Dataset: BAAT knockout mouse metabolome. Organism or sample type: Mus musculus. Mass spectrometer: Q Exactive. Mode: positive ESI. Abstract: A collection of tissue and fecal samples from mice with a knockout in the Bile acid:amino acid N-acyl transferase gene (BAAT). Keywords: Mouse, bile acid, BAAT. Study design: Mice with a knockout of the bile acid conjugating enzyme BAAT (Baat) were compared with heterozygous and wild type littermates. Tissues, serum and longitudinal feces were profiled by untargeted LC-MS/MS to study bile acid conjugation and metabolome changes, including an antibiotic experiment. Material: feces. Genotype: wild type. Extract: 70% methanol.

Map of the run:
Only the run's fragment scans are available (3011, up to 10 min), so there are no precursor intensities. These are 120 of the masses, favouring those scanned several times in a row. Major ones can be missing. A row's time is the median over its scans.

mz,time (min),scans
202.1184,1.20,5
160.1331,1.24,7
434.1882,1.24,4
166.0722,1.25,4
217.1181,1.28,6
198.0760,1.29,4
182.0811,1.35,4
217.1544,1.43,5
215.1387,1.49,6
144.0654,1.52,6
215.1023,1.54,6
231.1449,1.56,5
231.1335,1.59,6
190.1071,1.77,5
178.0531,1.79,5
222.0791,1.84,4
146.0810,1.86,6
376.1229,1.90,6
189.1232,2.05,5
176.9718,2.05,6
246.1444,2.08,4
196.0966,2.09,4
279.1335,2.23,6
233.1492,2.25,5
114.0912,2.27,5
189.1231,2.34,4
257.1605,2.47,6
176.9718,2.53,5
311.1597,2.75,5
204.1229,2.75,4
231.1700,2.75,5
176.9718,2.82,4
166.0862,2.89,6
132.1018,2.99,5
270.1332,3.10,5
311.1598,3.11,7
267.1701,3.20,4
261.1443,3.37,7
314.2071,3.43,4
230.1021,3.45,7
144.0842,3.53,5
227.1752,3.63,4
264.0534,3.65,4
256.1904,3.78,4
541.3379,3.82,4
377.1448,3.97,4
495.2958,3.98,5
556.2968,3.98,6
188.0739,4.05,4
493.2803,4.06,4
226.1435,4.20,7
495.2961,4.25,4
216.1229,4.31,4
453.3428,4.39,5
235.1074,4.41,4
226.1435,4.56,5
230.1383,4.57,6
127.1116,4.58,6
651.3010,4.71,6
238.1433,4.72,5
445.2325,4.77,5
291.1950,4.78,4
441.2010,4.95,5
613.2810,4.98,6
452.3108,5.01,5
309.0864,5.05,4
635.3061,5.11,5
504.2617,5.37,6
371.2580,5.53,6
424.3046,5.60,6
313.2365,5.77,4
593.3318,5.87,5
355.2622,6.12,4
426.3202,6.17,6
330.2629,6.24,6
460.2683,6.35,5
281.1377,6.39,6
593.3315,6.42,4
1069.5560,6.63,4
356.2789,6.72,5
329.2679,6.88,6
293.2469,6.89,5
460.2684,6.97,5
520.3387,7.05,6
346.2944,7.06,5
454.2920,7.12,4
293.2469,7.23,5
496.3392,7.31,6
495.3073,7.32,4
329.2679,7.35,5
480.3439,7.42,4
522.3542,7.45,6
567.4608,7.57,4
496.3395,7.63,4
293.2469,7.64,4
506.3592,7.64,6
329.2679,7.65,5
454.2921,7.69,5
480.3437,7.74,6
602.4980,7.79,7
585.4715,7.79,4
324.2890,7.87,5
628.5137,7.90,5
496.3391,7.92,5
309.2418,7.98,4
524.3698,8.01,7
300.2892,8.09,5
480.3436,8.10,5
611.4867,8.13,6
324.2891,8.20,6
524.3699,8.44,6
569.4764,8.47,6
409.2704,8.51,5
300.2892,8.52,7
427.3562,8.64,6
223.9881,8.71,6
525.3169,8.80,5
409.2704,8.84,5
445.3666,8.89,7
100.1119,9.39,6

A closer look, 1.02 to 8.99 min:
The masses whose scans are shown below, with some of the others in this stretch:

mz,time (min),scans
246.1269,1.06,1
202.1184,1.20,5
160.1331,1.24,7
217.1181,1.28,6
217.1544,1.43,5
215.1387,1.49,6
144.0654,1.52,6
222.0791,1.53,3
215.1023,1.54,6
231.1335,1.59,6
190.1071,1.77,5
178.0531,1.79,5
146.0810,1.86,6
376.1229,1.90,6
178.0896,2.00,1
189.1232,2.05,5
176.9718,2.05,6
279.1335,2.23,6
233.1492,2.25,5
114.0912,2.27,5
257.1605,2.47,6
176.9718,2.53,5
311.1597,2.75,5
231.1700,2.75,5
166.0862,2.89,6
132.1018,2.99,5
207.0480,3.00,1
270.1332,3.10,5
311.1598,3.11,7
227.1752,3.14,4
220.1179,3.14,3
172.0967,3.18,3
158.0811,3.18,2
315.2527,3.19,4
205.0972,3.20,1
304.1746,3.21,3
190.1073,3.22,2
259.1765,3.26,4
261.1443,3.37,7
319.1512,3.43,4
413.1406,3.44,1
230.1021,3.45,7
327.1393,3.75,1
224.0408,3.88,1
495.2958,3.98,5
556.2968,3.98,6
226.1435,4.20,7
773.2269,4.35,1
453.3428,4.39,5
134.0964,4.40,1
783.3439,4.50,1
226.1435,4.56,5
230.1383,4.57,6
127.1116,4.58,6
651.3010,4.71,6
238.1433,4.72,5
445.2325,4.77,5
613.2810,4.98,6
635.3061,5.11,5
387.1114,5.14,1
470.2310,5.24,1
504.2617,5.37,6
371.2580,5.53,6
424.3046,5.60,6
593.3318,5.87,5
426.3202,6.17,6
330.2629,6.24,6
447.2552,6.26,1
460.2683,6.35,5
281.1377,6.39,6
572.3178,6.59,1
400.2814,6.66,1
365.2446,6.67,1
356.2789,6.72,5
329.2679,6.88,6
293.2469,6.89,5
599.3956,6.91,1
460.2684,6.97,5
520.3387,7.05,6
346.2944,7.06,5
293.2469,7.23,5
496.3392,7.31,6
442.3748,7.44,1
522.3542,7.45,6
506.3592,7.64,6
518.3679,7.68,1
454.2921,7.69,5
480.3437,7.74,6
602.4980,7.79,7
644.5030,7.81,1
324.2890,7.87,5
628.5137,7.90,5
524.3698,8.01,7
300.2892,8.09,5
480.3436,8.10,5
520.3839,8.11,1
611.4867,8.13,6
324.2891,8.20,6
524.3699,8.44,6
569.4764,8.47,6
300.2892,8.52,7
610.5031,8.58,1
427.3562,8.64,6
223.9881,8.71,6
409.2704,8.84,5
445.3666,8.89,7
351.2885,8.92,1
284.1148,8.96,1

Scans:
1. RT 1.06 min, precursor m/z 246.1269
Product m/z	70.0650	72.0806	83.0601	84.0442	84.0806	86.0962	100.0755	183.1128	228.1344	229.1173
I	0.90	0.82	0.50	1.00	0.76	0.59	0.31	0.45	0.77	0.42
Low-mass fragments fit 100.0755 C5H10NO+, 86.0962 C5H12N+, 84.0806 C5H10N+, 84.0442 C4H6NO+, 83.0601 C4H7N2+, 72.0806 C4H10N+, 70.0650 C4H8N+. Possible markers: 86.0962 (leucine or isoleucine immonium), 84.0806 (lysine or pipecolate immonium), 84.0442 (glutamate or glutamine fragment). Ranked ion formulas (unconfirmed): C10H20N3O2S+, score 0.18.

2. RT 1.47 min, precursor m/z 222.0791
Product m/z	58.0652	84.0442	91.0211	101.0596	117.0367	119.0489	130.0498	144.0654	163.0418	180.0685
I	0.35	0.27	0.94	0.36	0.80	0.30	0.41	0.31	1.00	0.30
Likely N-Acetyl-S- (3-hydroxypropyl)-cysteine, CC(=O)NC(CSCCCO)C(=O)O (C8H15NO4S, [M+H]+). Likely class: Carboxylic acids and derivatives.
Assigned peaks: m/z 180.0685 C6H14NO3S+; m/z 163.0418 C6H11O3S+; m/z 144.0654 C6H10NO3+; m/z 130.0498 C5H8NO3+; m/z 119.0489 C8H7O+; m/z 117.0367 C5H9OS+; m/z 101.0596 C5H9O2+; m/z 91.0211 C3H7OS+; m/z 84.0442 C4H6NO+; m/z 58.0652 C3H8N+
Candidates for C8H15NO4S [M+H]+, with the chance of each: N-Acetyl-S- (3-hydroxypropyl)-cysteine, CC(=O)NC(CSCCCO)C(=O)O (0.74); N-Acetyl-S-(2-hydroxypropyl)-cysteine, CC(=O)NC(CSCC(C)O)C(=O)O (0.04); none of these (0.22)

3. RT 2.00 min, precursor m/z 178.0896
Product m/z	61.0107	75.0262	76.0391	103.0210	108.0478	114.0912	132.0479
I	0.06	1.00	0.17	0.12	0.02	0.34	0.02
Tentative composition C7H16NO2S+.
Assigned peaks: m/z 114.0912 C6H12NO+; m/z 103.0210 C4H7OS+; m/z 76.0391 C2H6NO2+; m/z 75.0262 C3H7S+; m/z 61.0107 C2H5S+

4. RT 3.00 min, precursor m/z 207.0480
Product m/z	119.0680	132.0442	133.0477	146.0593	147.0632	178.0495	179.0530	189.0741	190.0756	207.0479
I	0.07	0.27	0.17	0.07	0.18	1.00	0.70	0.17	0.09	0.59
[M+H]+ of C10H7NO4; best candidate, uncertain: xanthurenic acid, O=C(O)c1cc(O)c2cccc(O)c2n1. Likely class: Quinolines and derivatives. What was isolated is the M+1 isotope of that ion.

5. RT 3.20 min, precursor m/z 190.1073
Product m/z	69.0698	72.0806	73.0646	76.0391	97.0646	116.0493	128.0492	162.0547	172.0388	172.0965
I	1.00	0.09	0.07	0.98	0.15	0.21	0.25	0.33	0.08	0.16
The ion is C8H16NO4+. Likely class: Carboxylic acids and derivatives.
Assigned peaks: m/z 172.0965 C8H14NO3+; m/z 97.0646 C6H9O+; m/z 76.0391 C2H6NO2+; m/z 73.0646 C4H9O+; m/z 72.0806 C4H10N+; m/z 69.0698 C5H9+

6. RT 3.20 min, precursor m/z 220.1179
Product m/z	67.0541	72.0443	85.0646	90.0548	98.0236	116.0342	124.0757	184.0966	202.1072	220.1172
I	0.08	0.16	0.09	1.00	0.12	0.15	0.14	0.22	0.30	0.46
Putatively pantothenic acid (C9H17NO5, [M+H]+): C(O)(C(=O)NCCC(=O)O)C(C)(C)CO. Belongs to Organic oxygen compounds > Organooxygen compounds.
Assigned peaks: m/z 220.1172 C9H18NO5+ precursor; m/z 202.1072 C9H16NO4+; m/z 184.0966 C9H14NO3+; m/z 124.0757 C7H10NO+; m/z 116.0342 C4H6NO3+; m/z 98.0236 C4H4NO2+; m/z 90.0548 C3H8NO2+; m/z 85.0646 C5H9O+; m/z 72.0443 C3H6NO+; m/z 67.0541 C5H7+

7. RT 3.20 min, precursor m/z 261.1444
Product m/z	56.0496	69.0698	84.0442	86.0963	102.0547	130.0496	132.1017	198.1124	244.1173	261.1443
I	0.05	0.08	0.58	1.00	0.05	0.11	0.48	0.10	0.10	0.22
[M+H]+, C11H20N2O5, CC(C)CC(NC(=O)CCC(N)C(=O)O)C(=O)O, gamma-Glutamylleucine [level 2] Isomers are not excluded. Belongs to Organic acids and derivatives / Carboxylic acids and derivatives.
Assigned peaks: m/z 261.1443 C11H21N2O5+ precursor; m/z 244.1173 C11H18NO5+; m/z 198.1124 C10H16NO3+; m/z 132.1017 C6H14NO2+; m/z 130.0496 C5H8NO3+; m/z 102.0547 C4H8NO2+; m/z 86.0963 C5H12N+; m/z 84.0442 C4H6NO+; m/z 56.0496 C3H6N+

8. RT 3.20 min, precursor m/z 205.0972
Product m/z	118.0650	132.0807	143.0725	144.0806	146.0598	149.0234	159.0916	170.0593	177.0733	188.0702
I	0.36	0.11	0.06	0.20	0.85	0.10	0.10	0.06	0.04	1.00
[M+H]+, C11H12N2O2, NC(Cc1c[nH]c2ccccc12)C(=O)O, Tryptophan [level 2] No standard was run, so an isomer is possible. Belongs to Organoheterocyclic compounds > Indoles and derivatives.
Assigned peaks: m/z 188.0702 C11H10NO2+; m/z 170.0593 C11H8NO+; m/z 159.0916 C10H11N2+ tryptophan immonium; m/z 146.0598 C9H8NO+; m/z 144.0806 C10H10N+; m/z 132.0807 C9H10N+; m/z 118.0650 C8H8N+

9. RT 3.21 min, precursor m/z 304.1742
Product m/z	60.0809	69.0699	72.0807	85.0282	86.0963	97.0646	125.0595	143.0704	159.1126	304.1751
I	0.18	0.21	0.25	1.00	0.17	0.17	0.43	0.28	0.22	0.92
Level 3: CAR 7:1;O2 | C14H25NO6 | [M+H]+. The places of the oxygens and of any double bond are not determined.
Assigned peaks: m/z 304.1751 C14H26NO6+ precursor; m/z 143.0704 C7H11O3+; m/z 125.0595 C7H9O2+; m/z 97.0646 C6H9O+; m/z 86.0963 C5H12N+; m/z 85.0282 C4H5O2+; m/z 72.0807 C4H10N+; m/z 69.0699 C5H9+; m/z 60.0809 C3H10N+

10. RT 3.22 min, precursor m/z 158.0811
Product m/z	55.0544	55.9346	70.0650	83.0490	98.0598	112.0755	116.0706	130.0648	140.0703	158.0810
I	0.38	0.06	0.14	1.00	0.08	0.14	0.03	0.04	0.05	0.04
Likely formula C7H11NO3 ([M+H]+, ion C7H12NO3+).
Assigned peaks: m/z 158.0810 C7H12NO3+ precursor; m/z 140.0703 C7H10NO2+; m/z 112.0755 C6H10NO+; m/z 98.0598 C5H8NO+; m/z 83.0490 C5H7O+; m/z 70.0650 C4H8N+; m/z 55.0544 C4H7+
Candidates for C7H11NO3 [M+H]+, with the chance of each: Tiglylglycine, CC=C(C)C(=O)NCC(=O)O (0.18); CC(C)=CC(=O)NCC(=O)O (0.07); none of these (0.75)

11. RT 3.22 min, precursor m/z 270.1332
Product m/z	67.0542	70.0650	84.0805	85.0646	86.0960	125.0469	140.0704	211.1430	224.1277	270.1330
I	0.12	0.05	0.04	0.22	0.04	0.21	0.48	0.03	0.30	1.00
Likely formula C13H19NO5 ([M+H]+, ion C13H20NO5+).
Assigned peaks: m/z 270.1330 C13H20NO5+ precursor; m/z 224.1277 C12H18NO3+; m/z 140.0704 C7H10NO2+; m/z 125.0469 C6H7NO2+•; m/z 86.0960 C5H12N+; m/z 85.0646 C5H9O+; m/z 84.0805 C5H10N+; m/z 70.0650 C4H8N+; m/z 67.0542 C5H7+

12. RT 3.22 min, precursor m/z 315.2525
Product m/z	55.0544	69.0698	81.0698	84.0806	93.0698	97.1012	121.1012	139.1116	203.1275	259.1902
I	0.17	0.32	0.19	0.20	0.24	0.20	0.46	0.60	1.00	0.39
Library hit: Dibutyl sebacate; C18H34O4; [M+H]+; CCCCOC(=O)CCCCCCCCC(=O)OCCCC. Compound class: Lipids and lipid-like molecules > Fatty Acyls.
Assigned peaks: m/z 259.1902 C14H27O4+; m/z 203.1275 C10H19O4+; m/z 139.1116 C9H15O+; m/z 121.1012 C9H13+; m/z 97.1012 C7H13+; m/z 93.0698 C7H9+; m/z 81.0698 C6H9+; m/z 69.0698 C5H9+; m/z 55.0544 C4H7+

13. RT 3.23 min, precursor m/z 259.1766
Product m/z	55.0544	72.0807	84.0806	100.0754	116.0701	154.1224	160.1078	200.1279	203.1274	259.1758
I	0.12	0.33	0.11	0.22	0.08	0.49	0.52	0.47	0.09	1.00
Likely formula C11H22N4O3 ([M+H]+, ion C11H23N4O3+). Likely class: Carboxylic acids and derivatives.
Assigned peaks: m/z 259.1758 C11H23N4O3+ precursor; m/z 200.1279 C10H18NO3+; m/z 160.1078 C6H14N3O2+; m/z 154.1224 C9H16NO+; m/z 116.0701 C5H10NO2+; m/z 100.0754 C5H10NO+; m/z 84.0806 C5H10N+; m/z 72.0807 C4H10N+; m/z 55.0544 C4H7+
Candidates for C11H22N4O3 [M+H]+, with the chance of each: CC(C)C(NC(=O)CCCCNC(=N)N)C(=O)O (in silico) (0.18); 5-[5-(diaminomethylideneamino)pentanoylamino]pentanoic acid, NC(N)=NCCCCC(=O)NCCCCC(=O)O (0.04); none of these (0.78)

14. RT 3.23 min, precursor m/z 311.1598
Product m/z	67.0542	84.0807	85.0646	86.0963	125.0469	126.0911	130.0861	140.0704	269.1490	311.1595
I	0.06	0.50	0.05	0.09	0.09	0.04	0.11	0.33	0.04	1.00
Likely formula C15H22N2O5 ([M+H]+, ion C15H23N2O5+). Likely class: Carboxylic acids and derivatives.
Assigned peaks: m/z 311.1595 C15H23N2O5+ precursor; m/z 269.1490 C13H21N2O4+; m/z 140.0704 C7H10NO2+; m/z 130.0861 C6H12NO2+; m/z 126.0911 C7H12NO+; m/z 125.0469 C6H7NO2+•; m/z 86.0963 C5H12N+; m/z 85.0646 C5H9O+; m/z 84.0807 C5H10N+; m/z 67.0542 C5H7+

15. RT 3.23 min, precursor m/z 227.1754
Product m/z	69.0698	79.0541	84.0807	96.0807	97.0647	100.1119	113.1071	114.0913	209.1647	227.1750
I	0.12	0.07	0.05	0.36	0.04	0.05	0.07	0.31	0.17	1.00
The ion is C12H23N2O2+.
Assigned peaks: m/z 227.1750 C12H23N2O2+ precursor; m/z 209.1647 C12H21N2O+; m/z 114.0913 C6H12NO+; m/z 113.1071 C6H13N2+; m/z 100.1119 C6H14N+; m/z 97.0647 C6H9O+; m/z 96.0807 C6H10N+; m/z 84.0807 C5H10N+; m/z 79.0541 C6H7+; m/z 69.0698 C5H9+

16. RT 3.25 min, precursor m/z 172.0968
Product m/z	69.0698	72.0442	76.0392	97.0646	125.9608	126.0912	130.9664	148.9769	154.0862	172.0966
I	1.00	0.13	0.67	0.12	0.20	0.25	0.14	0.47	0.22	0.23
The ion is C8H14NO3+. Likely class: Carboxylic acids and derivatives.
Assigned peaks: m/z 172.0966 C8H14NO3+ precursor; m/z 154.0862 C8H12NO2+; m/z 126.0912 C7H12NO+; m/z 97.0646 C6H9O+; m/z 76.0392 C2H6NO2+; m/z 72.0442 C3H6NO+; m/z 69.0698 C5H9+

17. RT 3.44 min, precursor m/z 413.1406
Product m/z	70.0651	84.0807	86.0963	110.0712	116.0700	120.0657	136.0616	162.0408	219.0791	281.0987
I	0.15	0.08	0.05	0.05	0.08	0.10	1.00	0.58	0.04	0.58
Likely N6-Threonylcarbamoyladenosine, CC(O)C(NC(=O)Nc1ncnc2c1ncn2C1OC(CO)C(O)C1O)C(=O)O (C15H20N6O8, [M+H]+). Likely class: Purine nucleosides.
Assigned peaks: m/z 281.0987 C10H13N6O4+; m/z 162.0408 C6H4N5O+; m/z 136.0616 C5H6N5+ protonated adenine; m/z 120.0657 C4H10NO3+; m/z 116.0700 C5H10NO2+; m/z 110.0712 C5H8N3+; m/z 86.0963 C5H12N+; m/z 84.0807 C5H10N+; m/z 70.0651 C4H8N+
Candidates for C15H20N6O8 [M+H]+, with the chance of each: N6-Threonylcarbamoyladenosine, CC(O)C(NC(=O)Nc1ncnc2c1ncn2C1OC(CO)C(O)C1O)C(=O)O (0.73); none of these (0.27)

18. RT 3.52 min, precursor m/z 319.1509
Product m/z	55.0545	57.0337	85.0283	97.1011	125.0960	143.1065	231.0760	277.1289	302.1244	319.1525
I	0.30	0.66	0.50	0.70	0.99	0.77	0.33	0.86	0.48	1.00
Tentative composition C14H19N6O3+. This scan alone may not settle the call.
Assigned peaks: m/z 319.1525 C14H19N6O3+ precursor; m/z 302.1244 C14H16N5O3+; m/z 277.1289 C13H17N4O3+; m/z 231.0760 C12H11N2O3+; m/z 143.1065 C8H15O2+; m/z 125.0960 C8H13O+; m/z 97.1011 C7H13+; m/z 85.0283 C4H5O2+; m/z 57.0337 C3H5O+; m/z 55.0545 C4H7+

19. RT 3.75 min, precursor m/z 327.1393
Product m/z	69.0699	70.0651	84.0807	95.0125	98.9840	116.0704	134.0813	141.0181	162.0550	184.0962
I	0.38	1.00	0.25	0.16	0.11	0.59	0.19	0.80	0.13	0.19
Low-mass fragments fit 134.0813 C5H12NO3+, 116.0704 C5H10NO2+, 95.0125 C5H3O2+, 84.0807 C5H10N+, 70.0651 C4H8N+, 69.0699 C5H9+. Possible markers: 84.0807 (lysine or pipecolate immonium), 70.0651 (proline immonium).

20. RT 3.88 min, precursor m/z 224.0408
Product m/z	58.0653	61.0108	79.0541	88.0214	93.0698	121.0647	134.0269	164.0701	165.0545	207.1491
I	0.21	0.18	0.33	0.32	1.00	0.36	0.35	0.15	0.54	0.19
Likely formula C7H13NO3S2 ([M+H]+, ion C7H14NO3S2+). Likely class: Carboxylic acids and derivatives. This scan alone may not settle the call.
Assigned peaks: m/z 134.0269 C4H8NO2S+; m/z 93.0698 C7H9+; m/z 88.0214 C3H6NS+; m/z 79.0541 C6H7+; m/z 61.0108 C2H5S+; m/z 58.0653 C3H8N+
Candidates for C7H13NO3S2 [M+H]+, with the chance of each: 2-acetamido-3-(methylsulfanylmethylsulfanyl)propanoic acid, CSCSCC(NC(C)=O)C(=O)O (0.33); 2-acetamido-4-(methyldisulfanyl)butanoic acid, CSSCCC(NC(C)=O)C(=O)O (0.04); none of these (0.63)

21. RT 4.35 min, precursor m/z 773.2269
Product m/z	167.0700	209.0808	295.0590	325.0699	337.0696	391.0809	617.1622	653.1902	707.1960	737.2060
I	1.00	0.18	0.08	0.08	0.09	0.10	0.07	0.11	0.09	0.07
Likely formula C37H40O18 ([M+H]+, ion C37H41O18+). Likely class: Flavonoids.
Assigned peaks: m/z 737.2060 C37H37O16+; m/z 707.1960 C36H35O15+; m/z 391.0809 C22H15O7+; m/z 337.0696 C19H13O6+; m/z 325.0699 C18H13O6+; m/z 295.0590 C17H11O5+; m/z 209.0808 C11H13O4+; m/z 167.0700 C9H11O3+

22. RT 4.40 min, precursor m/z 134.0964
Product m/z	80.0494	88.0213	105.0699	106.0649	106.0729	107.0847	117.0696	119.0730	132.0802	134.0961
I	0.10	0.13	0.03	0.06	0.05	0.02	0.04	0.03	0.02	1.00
The ion is C9H12N+. Possibly formed in the source.
Assigned peaks: m/z 134.0961 C9H12N+ precursor; m/z 119.0730 C8H9N+•; m/z 117.0696 C9H9+; m/z 107.0847 C8H11+; m/z 106.0649 C7H8N+; m/z 105.0699 C8H9+; m/z 80.0494 C5H6N+

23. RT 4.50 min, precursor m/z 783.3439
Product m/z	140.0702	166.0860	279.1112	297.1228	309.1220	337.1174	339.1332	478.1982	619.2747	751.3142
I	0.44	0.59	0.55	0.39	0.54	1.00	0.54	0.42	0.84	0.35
Tentative composition C39H51N4O13+.
Assigned peaks: m/z 339.1332 C19H19N2O4+; m/z 337.1174 C19H17N2O4+; m/z 309.1220 C18H17N2O3+; m/z 297.1228 C17H17N2O3+; m/z 166.0860 C9H12NO2+; m/z 140.0702 C7H10NO2+

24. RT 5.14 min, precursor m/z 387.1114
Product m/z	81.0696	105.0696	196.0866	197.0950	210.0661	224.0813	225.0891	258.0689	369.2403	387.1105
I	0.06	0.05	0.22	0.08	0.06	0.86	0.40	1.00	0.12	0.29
Precursor loses C5H7NO3 to 258.0689. Ranked ion formulas (unconfirmed): C18H19N4O4S+, score 0.63. If right, neutral C18H18N4O4S, [M+H]+. If C18H19N4O4S+: fragment formulas: 258.0689 C13H12N3OS+, 224.0813 C13H10N3O+, 210.0661 C12H8N3O+, 196.0866 C12H10N3+, 105.0696 C8H9+, 81.0696 C6H9+.

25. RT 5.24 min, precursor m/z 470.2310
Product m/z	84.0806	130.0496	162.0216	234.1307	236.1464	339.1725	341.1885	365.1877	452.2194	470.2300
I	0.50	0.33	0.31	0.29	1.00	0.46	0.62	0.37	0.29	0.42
Tentative composition C22H36N3O6S+. Likely class: Carboxylic acids and derivatives.
Assigned peaks: m/z 470.2300 C22H36N3O6S+ precursor; m/z 452.2194 C22H34N3O5S+; m/z 365.1877 C19H29N2O3S+; m/z 341.1885 C17H29N2O3S+; m/z 339.1725 C17H27N2O3S+; m/z 236.1464 C14H22NS+; m/z 234.1307 C14H20NS+; m/z 162.0216 C5H8NO3S+; m/z 130.0496 C5H8NO3+; m/z 84.0806 C5H10N+

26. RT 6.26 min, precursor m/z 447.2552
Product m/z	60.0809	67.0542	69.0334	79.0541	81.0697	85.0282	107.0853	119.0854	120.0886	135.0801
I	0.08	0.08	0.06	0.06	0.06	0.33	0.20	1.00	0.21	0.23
Tentative composition C25H36NO6+. What was isolated is the M+1 isotope of that ion.

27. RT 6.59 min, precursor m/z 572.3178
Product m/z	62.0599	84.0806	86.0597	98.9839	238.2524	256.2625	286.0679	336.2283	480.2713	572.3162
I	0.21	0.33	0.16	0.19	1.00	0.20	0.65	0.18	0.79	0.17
Ranked ion formulas (unconfirmed): C25H51NO11P+, score 0.72; C30H47NNaO8+, score 0.20. If right, neutral C25H50NO11P, [M+H]+. If C25H51NO11P+: assigned product ions: 480.2713 C22H43NO8P+, 336.2283 C16H35NO4P+, 286.0679 C8H17NO8P+, 256.2625 C16H34NO+, 238.2524 C16H32N+, 98.9839 H4O4P+, 86.0597 C4H8NO+, 84.0806 C5H10N+, 62.0599 C2H8NO+.

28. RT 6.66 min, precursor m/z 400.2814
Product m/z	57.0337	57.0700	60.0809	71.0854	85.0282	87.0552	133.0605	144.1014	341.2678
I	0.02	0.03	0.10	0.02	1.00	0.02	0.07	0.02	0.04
Low-mass fragments fit 85.0282 C4H5O2+, 60.0809 C3H10N+. Possible markers: 85.0282 (the acylcarnitine marker). Ranked ion formulas (unconfirmed): C20H38N3O5+, score 0.14.

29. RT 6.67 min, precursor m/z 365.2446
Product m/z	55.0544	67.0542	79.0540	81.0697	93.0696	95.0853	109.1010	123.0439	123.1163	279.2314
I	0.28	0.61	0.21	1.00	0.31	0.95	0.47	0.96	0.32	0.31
Low-mass fragments fit 123.1163 C9H15+, 123.0439 C7H7O2+, 109.1010 C8H13+, 95.0853 C7H11+, 93.0696 C7H9+, 81.0697 C6H9+, 79.0540 C6H7+, 67.0542 C5H7+, 55.0544 C4H7+. Ranked ion formulas (unconfirmed): C18H38O5P+, score 0.38.

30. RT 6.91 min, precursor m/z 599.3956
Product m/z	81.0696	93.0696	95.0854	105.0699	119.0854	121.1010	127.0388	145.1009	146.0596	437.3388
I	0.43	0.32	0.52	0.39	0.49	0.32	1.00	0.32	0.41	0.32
Low-mass fragments fit 145.1009 C11H13+, 127.0388 C6H7O3+, 121.1010 C9H13+, 119.0854 C9H11+, 105.0699 C8H9+, 95.0854 C7H11+, 93.0696 C7H9+, 81.0696 C6H9+. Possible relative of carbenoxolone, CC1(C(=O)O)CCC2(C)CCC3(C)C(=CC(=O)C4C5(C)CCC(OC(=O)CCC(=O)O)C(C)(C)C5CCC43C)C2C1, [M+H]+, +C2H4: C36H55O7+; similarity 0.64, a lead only.

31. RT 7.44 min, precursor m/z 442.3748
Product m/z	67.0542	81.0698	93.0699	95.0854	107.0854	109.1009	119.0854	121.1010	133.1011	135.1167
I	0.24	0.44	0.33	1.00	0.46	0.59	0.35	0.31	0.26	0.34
Likely formula C30H48O2 ([M+H]+, ion C30H49O2+). Likely class: Prenol lipids. What was isolated is the M+1 isotope of that ion.

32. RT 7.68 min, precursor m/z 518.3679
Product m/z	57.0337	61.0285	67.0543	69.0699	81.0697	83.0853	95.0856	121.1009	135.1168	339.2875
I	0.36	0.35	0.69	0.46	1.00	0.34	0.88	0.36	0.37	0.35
Ranked ion formulas (unconfirmed): C27H52NO8+, score 0.84. If C27H52NO8+: peaks explained: 339.2875 C21H39O3+, 135.1168 C10H15+, 121.1009 C9H13+, 95.0856 C7H11+, 83.0853 C6H11+, 81.0697 C6H9+, 69.0699 C5H9+, 67.0543 C5H7+, 61.0285 C2H5O2+, 57.0337 C3H5O+.

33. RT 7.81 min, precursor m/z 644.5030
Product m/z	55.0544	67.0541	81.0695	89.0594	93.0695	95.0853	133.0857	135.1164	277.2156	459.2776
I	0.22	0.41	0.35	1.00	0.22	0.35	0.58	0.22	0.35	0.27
Low-mass fragments fit 135.1164 C10H15+, 133.0857 C6H13O3+, 95.0853 C7H11+, 93.0695 C7H9+, 89.0594 C4H9O2+, 81.0695 C6H9+, 67.0541 C5H7+, 55.0544 C4H7+. Possible markers: 133.0857 (polyethylene glycol unit), 89.0594 (polyethylene glycol unit).

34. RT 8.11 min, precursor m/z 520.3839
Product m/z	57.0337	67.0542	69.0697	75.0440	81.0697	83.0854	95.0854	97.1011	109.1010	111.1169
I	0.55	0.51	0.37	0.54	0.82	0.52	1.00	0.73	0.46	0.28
Tentative composition C27H54NO8+. This ion alone may not settle the call.
Assigned peaks: m/z 111.1169 C8H15+; m/z 109.1010 C8H13+; m/z 97.1011 C7H13+; m/z 95.0854 C7H11+; m/z 83.0854 C6H11+; m/z 81.0697 C6H9+; m/z 75.0440 C3H7O2+; m/z 69.0697 C5H9+; m/z 67.0542 C5H7+; m/z 57.0337 C3H5O+

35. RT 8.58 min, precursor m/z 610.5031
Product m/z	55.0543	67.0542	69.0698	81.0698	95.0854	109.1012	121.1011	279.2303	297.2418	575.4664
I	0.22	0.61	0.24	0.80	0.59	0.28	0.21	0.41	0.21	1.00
Tentative composition C36H68NO6+.
Assigned peaks: m/z 575.4664 C36H63O5+; m/z 297.2418 C18H33O3+; m/z 121.1011 C9H13+; m/z 109.1012 C8H13+; m/z 95.0854 C7H11+; m/z 81.0698 C6H9+; m/z 69.0698 C5H9+; m/z 67.0542 C5H7+; m/z 55.0543 C4H7+

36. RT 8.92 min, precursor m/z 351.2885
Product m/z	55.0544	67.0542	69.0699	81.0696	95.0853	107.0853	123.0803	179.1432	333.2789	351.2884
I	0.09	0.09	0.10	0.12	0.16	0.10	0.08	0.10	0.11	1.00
[M+H]+ of C22H38O3; a weak lead is 3,4-Dimethyl-5-pentyl-2-furanundecanoic acid, CCCCCc1oc(CCCCCCCCCCC(=O)O)c(C)c1C or something close to it.
Assigned peaks: m/z 351.2884 C22H39O3+ precursor; m/z 333.2789 C22H37O2+; m/z 179.1432 C12H19O+; m/z 123.0803 C8H11O+; m/z 107.0853 C8H11+; m/z 95.0853 C7H11+; m/z 81.0696 C6H9+; m/z 69.0699 C5H9+; m/z 67.0542 C5H7+; m/z 55.0544 C4H7+

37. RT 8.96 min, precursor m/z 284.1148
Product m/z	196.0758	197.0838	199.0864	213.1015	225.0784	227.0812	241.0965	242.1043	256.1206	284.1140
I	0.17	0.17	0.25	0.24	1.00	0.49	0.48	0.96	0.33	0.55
Likely formula C14H13N5O2 ([M+H]+, ion C14H14N5O2+).

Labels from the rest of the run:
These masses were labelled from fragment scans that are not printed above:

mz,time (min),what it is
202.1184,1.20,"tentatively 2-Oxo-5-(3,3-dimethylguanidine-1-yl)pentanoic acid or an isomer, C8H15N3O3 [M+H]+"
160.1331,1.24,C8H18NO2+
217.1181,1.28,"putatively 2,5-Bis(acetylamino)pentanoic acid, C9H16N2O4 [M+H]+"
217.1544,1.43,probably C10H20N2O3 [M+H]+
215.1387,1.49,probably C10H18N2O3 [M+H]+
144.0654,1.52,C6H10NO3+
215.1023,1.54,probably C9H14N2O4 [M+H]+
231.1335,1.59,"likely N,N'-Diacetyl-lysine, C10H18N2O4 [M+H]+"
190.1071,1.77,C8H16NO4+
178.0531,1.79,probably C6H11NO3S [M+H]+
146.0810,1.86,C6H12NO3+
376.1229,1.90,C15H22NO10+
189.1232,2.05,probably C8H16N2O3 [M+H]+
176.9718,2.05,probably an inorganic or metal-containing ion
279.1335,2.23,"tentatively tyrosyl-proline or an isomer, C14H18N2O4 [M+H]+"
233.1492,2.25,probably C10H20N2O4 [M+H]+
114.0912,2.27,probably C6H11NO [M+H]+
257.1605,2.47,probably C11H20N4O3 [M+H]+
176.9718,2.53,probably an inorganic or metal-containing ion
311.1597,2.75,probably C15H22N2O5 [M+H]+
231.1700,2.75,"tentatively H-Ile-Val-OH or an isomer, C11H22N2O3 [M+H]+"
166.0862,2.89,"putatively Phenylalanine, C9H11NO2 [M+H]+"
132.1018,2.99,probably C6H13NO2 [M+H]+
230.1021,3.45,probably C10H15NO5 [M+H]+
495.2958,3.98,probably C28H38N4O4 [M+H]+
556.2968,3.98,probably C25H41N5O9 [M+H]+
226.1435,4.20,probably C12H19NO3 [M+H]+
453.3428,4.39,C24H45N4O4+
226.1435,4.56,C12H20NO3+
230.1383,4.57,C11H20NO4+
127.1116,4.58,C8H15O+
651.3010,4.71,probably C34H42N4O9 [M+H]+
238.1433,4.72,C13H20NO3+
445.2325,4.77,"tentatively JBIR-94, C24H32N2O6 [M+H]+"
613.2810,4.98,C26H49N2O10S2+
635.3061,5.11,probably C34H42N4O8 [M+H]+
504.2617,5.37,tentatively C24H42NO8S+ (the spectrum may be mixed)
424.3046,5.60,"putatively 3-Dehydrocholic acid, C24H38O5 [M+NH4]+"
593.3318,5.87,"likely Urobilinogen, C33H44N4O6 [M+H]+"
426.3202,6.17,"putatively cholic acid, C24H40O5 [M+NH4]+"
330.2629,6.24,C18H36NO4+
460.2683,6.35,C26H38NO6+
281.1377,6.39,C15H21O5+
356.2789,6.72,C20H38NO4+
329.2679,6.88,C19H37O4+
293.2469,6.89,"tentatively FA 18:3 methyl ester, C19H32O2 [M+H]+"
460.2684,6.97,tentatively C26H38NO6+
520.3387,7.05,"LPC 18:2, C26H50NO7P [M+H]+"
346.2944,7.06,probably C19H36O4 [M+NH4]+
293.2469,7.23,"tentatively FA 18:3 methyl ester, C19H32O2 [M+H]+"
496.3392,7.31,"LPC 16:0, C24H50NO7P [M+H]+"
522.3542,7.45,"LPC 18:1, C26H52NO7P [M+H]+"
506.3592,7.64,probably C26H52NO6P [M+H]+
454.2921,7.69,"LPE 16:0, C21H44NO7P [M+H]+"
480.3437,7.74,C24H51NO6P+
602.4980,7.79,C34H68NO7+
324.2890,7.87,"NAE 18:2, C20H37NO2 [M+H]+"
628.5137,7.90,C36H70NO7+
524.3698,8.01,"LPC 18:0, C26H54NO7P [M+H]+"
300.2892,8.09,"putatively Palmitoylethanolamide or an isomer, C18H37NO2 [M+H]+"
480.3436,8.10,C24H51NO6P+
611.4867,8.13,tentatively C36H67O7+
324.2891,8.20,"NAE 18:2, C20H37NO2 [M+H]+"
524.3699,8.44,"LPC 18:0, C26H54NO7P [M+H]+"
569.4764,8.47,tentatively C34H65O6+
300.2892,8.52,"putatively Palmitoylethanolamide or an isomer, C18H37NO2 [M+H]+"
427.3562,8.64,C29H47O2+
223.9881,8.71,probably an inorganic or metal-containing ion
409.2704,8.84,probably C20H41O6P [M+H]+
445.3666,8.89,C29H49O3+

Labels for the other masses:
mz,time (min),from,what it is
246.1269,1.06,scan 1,not assigned
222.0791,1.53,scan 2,"likely N-Acetyl-S- (3-hydroxypropyl)-cysteine, C8H15NO4S [M+H]+"
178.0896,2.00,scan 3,tentatively C7H16NO2S+
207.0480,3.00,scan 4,perhaps an isotope peak of C10H8NO4+
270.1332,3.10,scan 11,probably C13H19NO5 [M+H]+
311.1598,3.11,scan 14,probably C15H22N2O5 [M+H]+
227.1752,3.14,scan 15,C12H23N2O2+
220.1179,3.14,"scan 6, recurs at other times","putatively pantothenic acid, C9H17NO5 [M+H]+ (perhaps background, or a peak's tail)"
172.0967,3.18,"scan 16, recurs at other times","C8H14NO3+ (perhaps background, or a peak's tail)"
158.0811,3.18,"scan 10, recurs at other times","probably C7H11NO3 [M+H]+ (perhaps background, or a peak's tail)"
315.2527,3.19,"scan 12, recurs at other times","putatively Dibutyl sebacate, C18H34O4 [M+H]+, usually a lab contaminant (perhaps background, or a peak's tail)"
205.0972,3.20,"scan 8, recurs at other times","putatively Tryptophan, C11H12N2O2 [M+H]+ (perhaps background, or a peak's tail)"
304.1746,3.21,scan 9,"CAR 7:1;O2, C14H25NO6 [M+H]+"
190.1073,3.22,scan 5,C8H16NO4+
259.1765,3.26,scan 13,probably C11H22N4O3 [M+H]+
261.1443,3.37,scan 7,"putatively gamma-Glutamylleucine or an isomer, C11H20N2O5 [M+H]+"
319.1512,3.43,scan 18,tentatively C14H19N6O3+
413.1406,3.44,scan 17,"likely N6-Threonylcarbamoyladenosine, C15H20N6O8 [M+H]+"
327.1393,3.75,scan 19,not assigned
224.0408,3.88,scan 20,probably C7H13NO3S2 [M+H]+
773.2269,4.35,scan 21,probably C37H40O18 [M+H]+
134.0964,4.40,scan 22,C9H12N+
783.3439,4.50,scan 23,tentatively C39H51N4O13+
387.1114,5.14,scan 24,not assigned
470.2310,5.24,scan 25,tentatively C22H36N3O6S+
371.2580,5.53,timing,probably [M+H-2H2O]+ of the molecule that gives 424.3046 (putatively 3-Dehydrocholic acid)
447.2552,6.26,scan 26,perhaps an isotope peak of C25H36NO6+
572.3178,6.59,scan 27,not assigned
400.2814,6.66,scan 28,not assigned
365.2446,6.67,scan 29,not assigned
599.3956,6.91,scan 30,not assigned
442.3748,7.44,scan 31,perhaps an isotope peak of C30H49O2+
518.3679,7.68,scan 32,not assigned
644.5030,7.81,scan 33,not assigned
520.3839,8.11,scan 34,tentatively C27H54NO8+
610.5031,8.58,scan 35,tentatively C36H68NO6+
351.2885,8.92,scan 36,"tentatively 3,4-Dimethyl-5-pentyl-2-furanundecanoic acid or an isomer, C22H38O3 [M+H]+"
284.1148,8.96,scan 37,probably C14H13N5O2 [M+H]+

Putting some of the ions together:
- At 5.60 min, 2 masses probably come from one molecule, putatively 3-Dehydrocholic acid (C24H38O5): 424.3046 [M+NH4]+ and 371.2580 [M+H-2H2O]+.